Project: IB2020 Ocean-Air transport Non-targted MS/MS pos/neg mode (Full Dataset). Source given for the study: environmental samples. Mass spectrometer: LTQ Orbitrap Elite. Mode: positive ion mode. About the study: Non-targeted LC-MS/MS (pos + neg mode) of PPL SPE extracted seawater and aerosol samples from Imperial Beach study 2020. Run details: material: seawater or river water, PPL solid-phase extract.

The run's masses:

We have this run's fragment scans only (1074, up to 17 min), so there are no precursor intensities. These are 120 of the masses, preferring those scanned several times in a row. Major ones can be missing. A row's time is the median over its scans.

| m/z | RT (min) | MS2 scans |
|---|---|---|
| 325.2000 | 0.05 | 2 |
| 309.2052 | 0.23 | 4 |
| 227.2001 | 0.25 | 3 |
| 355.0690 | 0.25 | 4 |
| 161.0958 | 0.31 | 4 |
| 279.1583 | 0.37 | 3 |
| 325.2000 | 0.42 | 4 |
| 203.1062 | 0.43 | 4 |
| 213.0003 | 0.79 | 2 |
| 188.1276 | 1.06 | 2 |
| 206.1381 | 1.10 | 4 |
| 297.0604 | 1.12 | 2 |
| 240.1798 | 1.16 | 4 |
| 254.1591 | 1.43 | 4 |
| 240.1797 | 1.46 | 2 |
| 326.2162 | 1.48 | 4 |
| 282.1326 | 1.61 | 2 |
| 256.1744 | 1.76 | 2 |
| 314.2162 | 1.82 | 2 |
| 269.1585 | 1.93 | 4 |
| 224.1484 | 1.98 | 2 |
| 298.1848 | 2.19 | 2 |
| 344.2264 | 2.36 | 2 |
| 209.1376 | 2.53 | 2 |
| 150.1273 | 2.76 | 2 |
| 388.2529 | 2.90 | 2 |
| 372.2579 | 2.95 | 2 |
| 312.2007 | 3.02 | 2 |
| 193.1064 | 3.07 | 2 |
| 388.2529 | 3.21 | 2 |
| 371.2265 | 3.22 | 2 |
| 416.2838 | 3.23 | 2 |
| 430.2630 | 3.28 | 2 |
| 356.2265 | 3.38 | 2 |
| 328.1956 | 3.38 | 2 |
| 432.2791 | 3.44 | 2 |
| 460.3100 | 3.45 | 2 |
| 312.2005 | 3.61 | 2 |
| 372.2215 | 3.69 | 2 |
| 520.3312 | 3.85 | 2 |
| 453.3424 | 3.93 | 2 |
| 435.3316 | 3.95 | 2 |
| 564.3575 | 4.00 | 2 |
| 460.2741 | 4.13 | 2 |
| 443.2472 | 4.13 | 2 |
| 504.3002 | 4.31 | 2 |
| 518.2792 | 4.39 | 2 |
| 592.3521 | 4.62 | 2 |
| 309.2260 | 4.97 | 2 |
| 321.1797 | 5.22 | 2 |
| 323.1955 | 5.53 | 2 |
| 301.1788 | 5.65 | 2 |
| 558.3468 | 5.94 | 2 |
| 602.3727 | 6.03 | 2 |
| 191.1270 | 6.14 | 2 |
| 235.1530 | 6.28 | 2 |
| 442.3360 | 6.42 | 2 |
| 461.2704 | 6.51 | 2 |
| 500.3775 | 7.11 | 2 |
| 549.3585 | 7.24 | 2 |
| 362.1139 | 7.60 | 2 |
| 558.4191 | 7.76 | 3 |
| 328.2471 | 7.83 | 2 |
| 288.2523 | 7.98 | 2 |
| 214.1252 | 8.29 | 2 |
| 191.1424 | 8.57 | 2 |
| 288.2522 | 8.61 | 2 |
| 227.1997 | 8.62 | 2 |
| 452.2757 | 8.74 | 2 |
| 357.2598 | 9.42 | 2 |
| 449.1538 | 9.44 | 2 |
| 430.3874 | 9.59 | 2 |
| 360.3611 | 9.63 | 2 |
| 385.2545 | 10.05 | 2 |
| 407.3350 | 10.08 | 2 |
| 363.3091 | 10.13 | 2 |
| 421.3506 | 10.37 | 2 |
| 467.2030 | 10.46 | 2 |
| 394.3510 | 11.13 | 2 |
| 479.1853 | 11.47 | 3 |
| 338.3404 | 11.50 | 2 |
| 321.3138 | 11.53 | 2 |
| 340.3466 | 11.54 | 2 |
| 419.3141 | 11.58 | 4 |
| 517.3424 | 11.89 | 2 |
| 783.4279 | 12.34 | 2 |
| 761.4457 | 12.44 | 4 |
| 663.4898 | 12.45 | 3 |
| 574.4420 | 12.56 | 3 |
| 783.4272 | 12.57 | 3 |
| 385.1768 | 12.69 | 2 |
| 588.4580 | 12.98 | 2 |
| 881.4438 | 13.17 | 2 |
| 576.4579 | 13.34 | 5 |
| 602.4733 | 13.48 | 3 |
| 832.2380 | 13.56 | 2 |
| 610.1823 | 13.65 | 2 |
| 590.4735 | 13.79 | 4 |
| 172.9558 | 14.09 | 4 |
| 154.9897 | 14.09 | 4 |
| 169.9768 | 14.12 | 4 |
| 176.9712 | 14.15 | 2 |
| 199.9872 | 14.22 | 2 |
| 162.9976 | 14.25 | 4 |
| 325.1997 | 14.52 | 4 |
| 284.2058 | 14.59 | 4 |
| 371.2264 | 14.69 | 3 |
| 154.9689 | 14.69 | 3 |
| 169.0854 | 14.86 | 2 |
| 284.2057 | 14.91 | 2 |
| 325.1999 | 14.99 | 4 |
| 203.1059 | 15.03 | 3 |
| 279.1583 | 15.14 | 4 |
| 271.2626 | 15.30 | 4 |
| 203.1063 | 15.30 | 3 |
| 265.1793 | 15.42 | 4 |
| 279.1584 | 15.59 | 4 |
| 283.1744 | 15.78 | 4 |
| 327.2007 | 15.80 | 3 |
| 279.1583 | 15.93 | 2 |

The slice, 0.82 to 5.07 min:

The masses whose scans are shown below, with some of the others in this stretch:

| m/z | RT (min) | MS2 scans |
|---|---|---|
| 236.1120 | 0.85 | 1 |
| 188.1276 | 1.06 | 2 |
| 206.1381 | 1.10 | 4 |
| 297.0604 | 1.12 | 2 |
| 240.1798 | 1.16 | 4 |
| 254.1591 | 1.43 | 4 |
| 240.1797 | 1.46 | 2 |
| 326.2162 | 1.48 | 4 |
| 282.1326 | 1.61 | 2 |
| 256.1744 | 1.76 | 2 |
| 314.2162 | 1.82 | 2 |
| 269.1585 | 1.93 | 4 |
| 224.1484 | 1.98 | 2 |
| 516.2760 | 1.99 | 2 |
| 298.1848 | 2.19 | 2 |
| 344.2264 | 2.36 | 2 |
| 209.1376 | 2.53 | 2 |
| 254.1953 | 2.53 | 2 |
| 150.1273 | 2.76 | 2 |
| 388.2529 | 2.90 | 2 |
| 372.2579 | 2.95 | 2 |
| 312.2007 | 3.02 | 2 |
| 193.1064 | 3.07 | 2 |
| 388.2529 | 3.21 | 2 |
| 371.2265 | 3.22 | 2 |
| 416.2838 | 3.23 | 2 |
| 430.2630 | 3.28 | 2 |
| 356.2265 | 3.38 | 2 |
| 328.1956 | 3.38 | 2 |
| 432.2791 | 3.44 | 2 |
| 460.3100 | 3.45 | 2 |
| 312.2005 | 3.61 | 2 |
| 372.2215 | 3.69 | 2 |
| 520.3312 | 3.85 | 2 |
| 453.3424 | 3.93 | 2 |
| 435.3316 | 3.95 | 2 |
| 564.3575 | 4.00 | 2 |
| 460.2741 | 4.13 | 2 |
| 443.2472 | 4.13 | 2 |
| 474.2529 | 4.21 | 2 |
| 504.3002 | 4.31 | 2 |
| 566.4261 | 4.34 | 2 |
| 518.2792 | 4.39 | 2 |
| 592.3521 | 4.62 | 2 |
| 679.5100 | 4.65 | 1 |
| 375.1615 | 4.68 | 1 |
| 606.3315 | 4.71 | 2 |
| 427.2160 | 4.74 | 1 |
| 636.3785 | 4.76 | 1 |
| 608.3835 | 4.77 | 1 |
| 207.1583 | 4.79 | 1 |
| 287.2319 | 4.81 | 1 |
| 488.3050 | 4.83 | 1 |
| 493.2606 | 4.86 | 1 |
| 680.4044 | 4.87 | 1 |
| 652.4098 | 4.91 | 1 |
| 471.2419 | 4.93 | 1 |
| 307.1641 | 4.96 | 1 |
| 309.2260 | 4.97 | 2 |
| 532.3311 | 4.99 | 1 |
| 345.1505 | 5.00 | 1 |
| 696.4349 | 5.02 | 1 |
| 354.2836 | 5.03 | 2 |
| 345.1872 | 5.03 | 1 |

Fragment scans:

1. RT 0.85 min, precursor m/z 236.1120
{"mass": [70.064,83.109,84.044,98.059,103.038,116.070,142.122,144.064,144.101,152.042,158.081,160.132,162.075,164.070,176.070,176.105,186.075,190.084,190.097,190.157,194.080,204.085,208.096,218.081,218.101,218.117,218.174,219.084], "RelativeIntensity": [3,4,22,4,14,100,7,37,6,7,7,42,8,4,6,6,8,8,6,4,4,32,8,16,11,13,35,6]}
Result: Fragment formulas: 218.101 C9H16NO5+, 204.085 C8H14NO5+, 144.064 C6H10NO3+, 116.070 C5H10NO2+, 103.038 C4H7O3+, 84.044 C4H6NO+. Likely formula C9H17NO6 ([M+H]+, ion C9H18NO6+).

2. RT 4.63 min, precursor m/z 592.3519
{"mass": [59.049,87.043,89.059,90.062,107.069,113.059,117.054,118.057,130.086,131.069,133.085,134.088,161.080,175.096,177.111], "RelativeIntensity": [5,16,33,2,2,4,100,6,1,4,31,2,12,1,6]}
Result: Peaks explained: 117.054 C5H9O3+, 89.059 C4H9O2+. [M+NH4]+ of C25H50O14, probably COC(=O)COCCOCCOCCOCCOCCOCCOCCOCCOCCOCCOCCO. Class: Carboxylic acids and derivatives.
Ranked candidates for C25H50O14 [M+NH4]+: COC(=O)COCCOCCOCCOCCOCCOCCOCCOCCOCCOCCOCCO (0.73) | something else (0.27)

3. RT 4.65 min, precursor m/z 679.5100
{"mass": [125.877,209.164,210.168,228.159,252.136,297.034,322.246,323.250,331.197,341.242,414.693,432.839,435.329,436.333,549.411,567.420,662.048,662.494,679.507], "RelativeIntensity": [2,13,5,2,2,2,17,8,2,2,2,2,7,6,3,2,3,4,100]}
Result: Best ion formula, uncertain: C36H67N6O6+. This scan alone may not settle the call.

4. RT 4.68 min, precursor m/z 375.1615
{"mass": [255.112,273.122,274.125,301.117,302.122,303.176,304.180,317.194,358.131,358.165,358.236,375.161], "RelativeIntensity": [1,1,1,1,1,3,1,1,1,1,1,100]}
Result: Best ion formula, uncertain: C15H28NaO9+. This ion alone may not settle the call.

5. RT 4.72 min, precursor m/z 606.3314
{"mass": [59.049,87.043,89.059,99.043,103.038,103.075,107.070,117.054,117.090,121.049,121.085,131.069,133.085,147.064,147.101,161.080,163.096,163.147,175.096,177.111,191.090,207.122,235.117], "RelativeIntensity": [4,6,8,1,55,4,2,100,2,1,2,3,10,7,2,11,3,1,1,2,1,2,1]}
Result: Assigned product ions: 161.080 C7H13O4+, 133.085 C6H13O3+, 117.054 C5H9O3+, 103.038 C4H7O3+. [M+NH4]+ of C25H48O15, probably COC(=O)COCCOCCOCCOCCOCCOCCOCCOCCOCCOCCOCC(=O)O.
Ranked candidates for C25H48O15 [M+NH4]+: COC(=O)COCCOCCOCCOCCOCCOCCOCCOCCOCCOCCOCC(=O)O (0.71) | something else (0.29)

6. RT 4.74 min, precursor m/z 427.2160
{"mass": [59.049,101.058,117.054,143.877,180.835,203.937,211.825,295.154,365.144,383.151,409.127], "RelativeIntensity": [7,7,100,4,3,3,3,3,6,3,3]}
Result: Fragment formulas: 117.054 C5H9O3+, 101.058 C5H9O2+, 59.049 C3H7O+. Best ion formula, uncertain: C18H35O11+.
Ranked candidates for C18H34O11 [M+H]+: O=C(O)CCOCCOCCOCCOCCOCCOCCOCCC(=O)O (0.20) | COC(=O)COCCOCCOCCOCCOCCOCCOCC(=O)OC (0.04) | COC(=O)COCCOCCOCCOCCOCCOCCOCCC(=O)O (0.04) | something else (0.72)

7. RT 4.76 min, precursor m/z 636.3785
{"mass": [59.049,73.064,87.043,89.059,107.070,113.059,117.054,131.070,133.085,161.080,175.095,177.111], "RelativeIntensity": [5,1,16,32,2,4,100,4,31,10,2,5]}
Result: Fragments: 133.085 C6H13O3+, 117.054 C5H9O3+, 89.059 C4H9O2+, 87.043 C4H7O2+. [M+NH4]+ of C27H54O15, probably COC(=O)COCCOCCOCCOCCOCCOCCOCCOCCOCCOCCOCCOCCO.
Ranked candidates for C27H54O15 [M+NH4]+: COC(=O)COCCOCCOCCOCCOCCOCCOCCOCCOCCOCCOCCOCCO (0.74) | O=C(O)CCOCCOCCOCCOCCOCCOCCOCCOCCOCCOCCOCCOCCO (0.06) | something else (0.20)

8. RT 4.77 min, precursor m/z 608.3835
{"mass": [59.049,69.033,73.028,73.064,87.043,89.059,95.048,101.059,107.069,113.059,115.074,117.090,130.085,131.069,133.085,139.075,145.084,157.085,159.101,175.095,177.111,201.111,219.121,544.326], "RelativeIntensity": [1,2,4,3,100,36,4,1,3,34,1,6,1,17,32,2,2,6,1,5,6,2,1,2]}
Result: Peaks explained: 157.085 C8H13O3+, 133.085 C6H13O3+, 131.069 C6H11O3+, 113.059 C6H9O2+, 89.059 C4H9O2+, 87.043 C4H7O2+. [M+NH4]+ of C26H54O14, probably HO-PEG13-OH, OCCOCCOCCOCCOCCOCCOCCOCCOCCOCCOCCOCCOCCO.
Ranked candidates for C26H54O14 [M+NH4]+: HO-PEG13-OH, OCCOCCOCCOCCOCCOCCOCCOCCOCCOCCOCCOCCOCCO (0.79) | something else (0.21)

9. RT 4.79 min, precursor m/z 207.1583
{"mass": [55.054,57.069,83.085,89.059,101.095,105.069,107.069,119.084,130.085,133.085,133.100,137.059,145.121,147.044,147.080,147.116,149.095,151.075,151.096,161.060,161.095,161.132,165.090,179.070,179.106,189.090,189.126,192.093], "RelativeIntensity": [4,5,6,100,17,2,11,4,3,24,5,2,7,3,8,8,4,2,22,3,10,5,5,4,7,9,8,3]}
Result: Neutral losses: C4H8 to 151.096. Peaks explained: 151.096 C6H15O4+, 145.121 C8H17O2+, 133.085 C6H13O3+, 107.069 C4H11O3+, 101.095 C6H13O+, 89.059 C4H9O2+. [M+H]+ of C10H22O4; best candidate, uncertain: Triethylene glycol monobutyl ether, CCCCOCCOCCOCCO. Class: Organooxygen compounds.
Ranked candidates for C10H22O4 [M+H]+: Triethylene glycol monobutyl ether, CCCCOCCOCCOCCO (0.64) | something else (0.36)

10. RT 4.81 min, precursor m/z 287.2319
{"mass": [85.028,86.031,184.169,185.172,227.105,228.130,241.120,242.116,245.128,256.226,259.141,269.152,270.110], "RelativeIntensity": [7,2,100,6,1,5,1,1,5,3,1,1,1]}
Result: Best ion formula, uncertain: C15H31N2O3+. This scan alone may not settle the call.

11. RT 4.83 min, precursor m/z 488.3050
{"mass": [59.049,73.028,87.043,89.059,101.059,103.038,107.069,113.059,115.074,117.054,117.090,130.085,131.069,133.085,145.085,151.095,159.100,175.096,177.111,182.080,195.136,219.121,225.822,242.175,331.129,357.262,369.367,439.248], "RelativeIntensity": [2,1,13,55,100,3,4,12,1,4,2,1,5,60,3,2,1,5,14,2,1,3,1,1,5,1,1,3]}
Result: Fragments: 133.085 C6H13O3+, 101.059 C5H9O2+. Likely formula C21H42O11 ([M+NH4]+, ion C21H46NO11+).

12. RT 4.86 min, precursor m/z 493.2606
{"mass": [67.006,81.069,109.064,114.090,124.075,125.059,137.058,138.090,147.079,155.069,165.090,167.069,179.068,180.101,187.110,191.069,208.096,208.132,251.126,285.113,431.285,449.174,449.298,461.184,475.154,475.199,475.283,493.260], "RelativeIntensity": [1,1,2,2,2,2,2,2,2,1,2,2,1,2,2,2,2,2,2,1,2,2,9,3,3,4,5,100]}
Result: Elutes with scan 11, and the two masses fit one molecule, C21H42O11, as [M+NH4]+ there and [M+Na]+ here. Going by this scan only: Small ions: 125.059 C7H9O2+, 124.075 C7H10NO+, 114.090 C6H12NO+, 109.064 C7H9O+, 81.069 C6H9+. No formula scored well. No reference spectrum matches.

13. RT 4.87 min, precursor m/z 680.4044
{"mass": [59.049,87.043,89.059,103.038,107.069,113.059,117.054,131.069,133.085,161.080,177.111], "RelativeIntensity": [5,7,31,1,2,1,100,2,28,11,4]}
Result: Assigned product ions: 117.054 C5H9O3+, 89.059 C4H9O2+. [M+NH4]+ of C29H58O16; best candidate, uncertain: COC(=O)COCCOCCOCCOCCOCCOCCOCCOCCOCCOCCOCCOCCOCCO. Class: Carboxylic acids and derivatives.
Ranked candidates for C29H58O16 [M+NH4]+: COC(=O)COCCOCCOCCOCCOCCOCCOCCOCCOCCOCCOCCOCCOCCO (0.69) | O=C(O)CCOCCOCCOCCOCCOCCOCCOCCOCCOCCOCCOCCOCCOCCO (0.03) | something else (0.28)

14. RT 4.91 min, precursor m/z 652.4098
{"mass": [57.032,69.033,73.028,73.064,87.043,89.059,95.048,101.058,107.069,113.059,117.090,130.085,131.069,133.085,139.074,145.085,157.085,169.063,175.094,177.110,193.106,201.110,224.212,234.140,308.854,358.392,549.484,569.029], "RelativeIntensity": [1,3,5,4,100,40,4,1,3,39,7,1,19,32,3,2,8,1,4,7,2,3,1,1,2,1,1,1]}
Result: Peaks explained: 157.085 C8H13O3+, 133.085 C6H13O3+, 131.069 C6H11O3+, 113.059 C6H9O2+, 89.059 C4H9O2+, 87.043 C4H7O2+. [M+NH4]+ of C28H58O15; best candidate, uncertain: HO-PEG14-OH, OCCOCCOCCOCCOCCOCCOCCOCCOCCOCCOCCOCCOCCOCCO. Class: Organooxygen compounds.
Ranked candidates for C28H58O15 [M+NH4]+: HO-PEG14-OH, OCCOCCOCCOCCOCCOCCOCCOCCOCCOCCOCCOCCOCCOCCO (0.68) | something else (0.32)

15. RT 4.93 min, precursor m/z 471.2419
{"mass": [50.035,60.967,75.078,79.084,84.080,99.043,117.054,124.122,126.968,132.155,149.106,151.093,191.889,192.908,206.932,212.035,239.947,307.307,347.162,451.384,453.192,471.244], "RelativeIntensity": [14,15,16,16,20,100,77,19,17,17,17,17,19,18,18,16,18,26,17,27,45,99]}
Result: Small ions: 149.106 C9H13N2+, 117.054 C5H9O3+, 99.043 C5H7O2+, 84.080 C5H10N+. No formula scored well. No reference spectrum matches.

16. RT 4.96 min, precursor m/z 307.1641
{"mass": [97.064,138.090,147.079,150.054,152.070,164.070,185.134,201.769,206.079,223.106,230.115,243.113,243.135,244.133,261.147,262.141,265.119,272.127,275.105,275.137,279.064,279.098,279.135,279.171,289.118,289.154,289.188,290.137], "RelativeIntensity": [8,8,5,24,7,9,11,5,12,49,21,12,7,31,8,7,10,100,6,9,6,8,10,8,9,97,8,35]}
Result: Fragments: 289.154 C16H21N2O3+, 272.127 C16H18NO3+, 223.106 C11H15N2O3+. The ion is C16H23N2O4+.

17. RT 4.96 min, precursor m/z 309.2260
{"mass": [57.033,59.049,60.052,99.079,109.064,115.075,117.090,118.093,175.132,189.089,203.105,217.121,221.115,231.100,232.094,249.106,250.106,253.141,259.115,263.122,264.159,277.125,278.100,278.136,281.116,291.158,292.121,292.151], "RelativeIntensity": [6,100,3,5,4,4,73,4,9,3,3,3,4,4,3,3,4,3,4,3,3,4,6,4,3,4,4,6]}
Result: Fragments: 175.132 C9H19O3+, 117.090 C6H13O2+, 59.049 C3H7O+. Likely formula C15H32O6 ([M+H]+, ion C15H33O6+). Class: Organooxygen compounds.

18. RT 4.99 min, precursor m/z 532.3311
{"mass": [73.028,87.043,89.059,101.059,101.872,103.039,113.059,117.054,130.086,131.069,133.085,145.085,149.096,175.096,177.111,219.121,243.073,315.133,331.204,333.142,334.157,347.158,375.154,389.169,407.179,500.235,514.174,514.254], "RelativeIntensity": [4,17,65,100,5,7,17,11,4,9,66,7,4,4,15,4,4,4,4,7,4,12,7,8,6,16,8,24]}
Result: [M+NH4]+ of C23H46O12; best candidate, uncertain: CCOC(=O)CCOCCOCCOCCOCCOCCOCCOCCOCCOCCO. Class: Carboxylic acids and derivatives.
Ranked candidates for C23H46O12 [M+NH4]+: CCOC(=O)CCOCCOCCOCCOCCOCCOCCOCCOCCOCCO (0.63) | OCCOCCOCCOCCOCCOCCOCCOCCOCCOCCOCC1CO1 (0.03) | something else (0.34)

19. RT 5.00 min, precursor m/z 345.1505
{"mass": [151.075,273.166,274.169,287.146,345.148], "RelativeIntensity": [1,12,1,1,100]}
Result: Best ion formula, uncertain: C14H26NaO8+.

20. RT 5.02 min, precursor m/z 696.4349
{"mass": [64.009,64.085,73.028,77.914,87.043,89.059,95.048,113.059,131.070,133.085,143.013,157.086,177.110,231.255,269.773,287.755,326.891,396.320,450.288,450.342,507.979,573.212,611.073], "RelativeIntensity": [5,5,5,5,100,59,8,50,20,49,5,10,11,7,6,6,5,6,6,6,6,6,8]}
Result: Peaks explained: 133.085 C6H13O3+, 113.059 C6H9O2+, 89.059 C4H9O2+, 87.043 C4H7O2+. [M+NH4]+ of C30H62O16; best candidate, uncertain: HO-PEG15-OH, OCCOCCOCCOCCOCCOCCOCCOCCOCCOCCOCCOCCOCCOCCOCCO.
Ranked candidates for C30H62O16 [M+NH4]+: HO-PEG15-OH, OCCOCCOCCOCCOCCOCCOCCOCCOCCOCCOCCOCCOCCOCCOCCO (0.53) | COC(COCCOCCOCCOCCOCCOCCOCCOCCOCCOCCOCCOCCOCCO)OC (in silico) (0.03) | something else (0.44)

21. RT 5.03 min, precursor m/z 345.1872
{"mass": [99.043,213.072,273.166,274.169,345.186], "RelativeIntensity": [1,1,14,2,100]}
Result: Fragments: 273.166 C12H26NaO5+, 99.043 C5H7O2+. Best ion formula, uncertain: C15H30NaO7+.

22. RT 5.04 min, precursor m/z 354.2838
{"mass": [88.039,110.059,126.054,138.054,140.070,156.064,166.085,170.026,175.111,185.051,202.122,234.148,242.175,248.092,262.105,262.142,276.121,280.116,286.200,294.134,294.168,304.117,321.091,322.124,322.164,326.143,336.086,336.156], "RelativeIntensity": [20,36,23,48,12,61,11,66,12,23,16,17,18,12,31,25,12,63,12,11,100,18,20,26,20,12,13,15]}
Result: Small ions: 138.054 C7H8NO2+, 126.054 C6H8NO2+, 110.059 C6H8NO+, 88.039 C3H6NO2+. No formula scored well. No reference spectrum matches.

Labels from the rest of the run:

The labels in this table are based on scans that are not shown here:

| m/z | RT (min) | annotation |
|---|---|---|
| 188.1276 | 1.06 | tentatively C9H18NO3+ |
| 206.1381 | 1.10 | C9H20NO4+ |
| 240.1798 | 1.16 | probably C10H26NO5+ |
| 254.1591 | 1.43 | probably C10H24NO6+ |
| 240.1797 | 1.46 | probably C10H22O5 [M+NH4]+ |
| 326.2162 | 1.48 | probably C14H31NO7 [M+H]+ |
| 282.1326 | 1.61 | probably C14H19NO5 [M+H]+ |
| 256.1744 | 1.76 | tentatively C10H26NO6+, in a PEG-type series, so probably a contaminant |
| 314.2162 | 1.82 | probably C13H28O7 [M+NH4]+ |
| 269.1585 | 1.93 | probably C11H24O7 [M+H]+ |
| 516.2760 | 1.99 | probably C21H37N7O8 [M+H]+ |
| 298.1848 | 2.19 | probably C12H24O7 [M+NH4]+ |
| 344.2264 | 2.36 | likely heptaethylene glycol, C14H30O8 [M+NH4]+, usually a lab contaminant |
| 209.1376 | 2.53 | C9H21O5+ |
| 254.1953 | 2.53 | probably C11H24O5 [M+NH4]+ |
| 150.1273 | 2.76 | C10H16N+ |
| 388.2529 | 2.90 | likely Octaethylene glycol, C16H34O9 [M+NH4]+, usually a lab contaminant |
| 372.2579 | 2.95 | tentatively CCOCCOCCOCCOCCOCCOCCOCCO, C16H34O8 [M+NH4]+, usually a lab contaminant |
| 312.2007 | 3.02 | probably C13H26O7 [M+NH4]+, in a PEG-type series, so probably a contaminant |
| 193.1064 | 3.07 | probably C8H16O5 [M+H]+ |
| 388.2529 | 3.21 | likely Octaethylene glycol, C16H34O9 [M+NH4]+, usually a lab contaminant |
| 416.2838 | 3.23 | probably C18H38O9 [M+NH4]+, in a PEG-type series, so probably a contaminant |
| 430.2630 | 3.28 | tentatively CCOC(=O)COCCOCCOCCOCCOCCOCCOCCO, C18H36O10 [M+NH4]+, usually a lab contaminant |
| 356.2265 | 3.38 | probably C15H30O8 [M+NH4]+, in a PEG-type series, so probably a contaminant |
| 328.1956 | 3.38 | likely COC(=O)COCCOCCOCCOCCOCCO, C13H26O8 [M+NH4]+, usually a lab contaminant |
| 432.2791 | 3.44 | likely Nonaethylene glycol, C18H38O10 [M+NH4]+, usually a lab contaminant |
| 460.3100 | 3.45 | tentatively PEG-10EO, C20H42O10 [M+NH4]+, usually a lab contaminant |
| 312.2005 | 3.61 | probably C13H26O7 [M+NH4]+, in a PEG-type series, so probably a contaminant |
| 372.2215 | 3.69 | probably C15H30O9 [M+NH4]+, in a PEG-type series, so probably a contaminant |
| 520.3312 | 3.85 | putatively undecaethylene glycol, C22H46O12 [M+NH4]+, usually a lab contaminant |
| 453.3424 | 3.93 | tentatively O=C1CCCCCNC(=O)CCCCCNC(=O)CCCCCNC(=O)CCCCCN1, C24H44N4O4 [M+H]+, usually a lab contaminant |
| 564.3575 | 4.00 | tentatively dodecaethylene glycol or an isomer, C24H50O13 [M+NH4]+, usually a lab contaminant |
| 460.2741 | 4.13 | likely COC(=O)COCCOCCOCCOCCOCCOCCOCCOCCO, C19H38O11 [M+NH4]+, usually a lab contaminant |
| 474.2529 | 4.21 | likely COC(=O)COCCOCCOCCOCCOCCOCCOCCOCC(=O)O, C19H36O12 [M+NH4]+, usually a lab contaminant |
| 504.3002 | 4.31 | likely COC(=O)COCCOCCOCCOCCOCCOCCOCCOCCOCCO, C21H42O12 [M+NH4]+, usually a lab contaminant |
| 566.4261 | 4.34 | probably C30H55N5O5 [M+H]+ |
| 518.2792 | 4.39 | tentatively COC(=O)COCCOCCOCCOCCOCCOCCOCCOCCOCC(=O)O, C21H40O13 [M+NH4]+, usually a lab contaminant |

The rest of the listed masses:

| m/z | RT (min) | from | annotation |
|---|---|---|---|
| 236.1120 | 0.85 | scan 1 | probably C9H17NO6 [M+H]+ |
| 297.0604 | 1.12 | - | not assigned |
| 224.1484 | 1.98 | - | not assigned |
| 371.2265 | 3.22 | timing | probably [M+H]+ of the molecule that gives 388.2529 (likely Octaethylene glycol), usually a lab contaminant |
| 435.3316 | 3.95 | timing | probably [M+H-H2O]+ of the molecule that gives 453.3424 (tentatively O=C1CCCCCNC(=O)CCCCCNC(=O)CCCCCNC(=O)CCCCCN1), usually a lab contaminant |
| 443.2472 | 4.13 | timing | probably [M+H]+ of the molecule that gives 460.2741 (likely COC(=O)COCCOCCOCCOCCOCCOCCOCCOCCO), usually a lab contaminant |
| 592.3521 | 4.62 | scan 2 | likely COC(=O)COCCOCCOCCOCCOCCOCCOCCOCCOCCOCCOCCO, C25H50O14 [M+NH4]+, usually a lab contaminant |
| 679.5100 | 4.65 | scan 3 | tentatively C36H67N6O6+ |
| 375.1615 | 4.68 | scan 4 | tentatively C15H28NaO9+ |
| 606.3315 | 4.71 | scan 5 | likely COC(=O)COCCOCCOCCOCCOCCOCCOCCOCCOCCOCCOCC(=O)O, C25H48O15 [M+NH4]+, usually a lab contaminant |
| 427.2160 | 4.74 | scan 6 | tentatively C18H35O11+ |
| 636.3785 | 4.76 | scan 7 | likely COC(=O)COCCOCCOCCOCCOCCOCCOCCOCCOCCOCCOCCOCCO, C27H54O15 [M+NH4]+, usually a lab contaminant |
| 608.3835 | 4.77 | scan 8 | likely HO-PEG13-OH, C26H54O14 [M+NH4]+, usually a lab contaminant |
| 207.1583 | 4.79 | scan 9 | tentatively Triethylene glycol monobutyl ether, C10H22O4 [M+H]+, usually a lab contaminant |
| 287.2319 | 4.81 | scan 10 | tentatively C15H31N2O3+ |
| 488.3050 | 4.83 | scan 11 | probably C21H42O11 [M+NH4]+, in a PEG-type series, so probably a contaminant |
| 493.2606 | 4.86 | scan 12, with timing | probably [M+Na]+ of the molecule that gives 488.3050 (C21H42O11), in a PEG-type series, so probably a contaminant |
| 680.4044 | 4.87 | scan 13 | tentatively COC(=O)COCCOCCOCCOCCOCCOCCOCCOCCOCCOCCOCCOCCOCCO, C29H58O16 [M+NH4]+, usually a lab contaminant |
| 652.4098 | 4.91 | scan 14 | tentatively HO-PEG14-OH, C28H58O15 [M+NH4]+, usually a lab contaminant |
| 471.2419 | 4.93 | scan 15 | not assigned |
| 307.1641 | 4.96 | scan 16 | C16H23N2O4+ |
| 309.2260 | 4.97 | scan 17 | probably C15H32O6 [M+H]+ |
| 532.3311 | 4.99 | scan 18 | tentatively CCOC(=O)CCOCCOCCOCCOCCOCCOCCOCCOCCOCCO, C23H46O12 [M+NH4]+, usually a lab contaminant |
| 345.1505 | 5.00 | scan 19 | tentatively C14H26NaO8+ |
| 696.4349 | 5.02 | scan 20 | tentatively HO-PEG15-OH, C30H62O16 [M+NH4]+, usually a lab contaminant |
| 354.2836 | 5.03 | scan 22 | not assigned |
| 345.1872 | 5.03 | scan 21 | tentatively C15H30NaO7+ |

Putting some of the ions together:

- At 3.21 min, 2 masses probably come from one molecule, likely Octaethylene glycol (C16H34O9), usually a lab contaminant: 388.2529 [M+NH4]+ and 371.2265 [M+H]+.
- At 3.93 min, 2 masses probably come from one molecule, tentatively O=C1CCCCCNC(=O)CCCCCNC(=O)CCCCCNC(=O)CCCCCN1 (C24H44N4O4), usually a lab contaminant: 453.3424 [M+H]+ and 435.3316 [M+H-H2O]+.
- At 4.13 min, 2 masses probably come from one molecule, likely COC(=O)COCCOCCOCCOCCOCCOCCOCCOCCO (C19H38O11), usually a lab contaminant: 460.2741 [M+NH4]+ and 443.2472 [M+H]+.
- At 4.83 min, 2 masses probably come from one molecule, C21H42O11, in a PEG-type series, so probably a contaminant: 488.3050 [M+NH4]+ and 493.2606 [M+Na]+.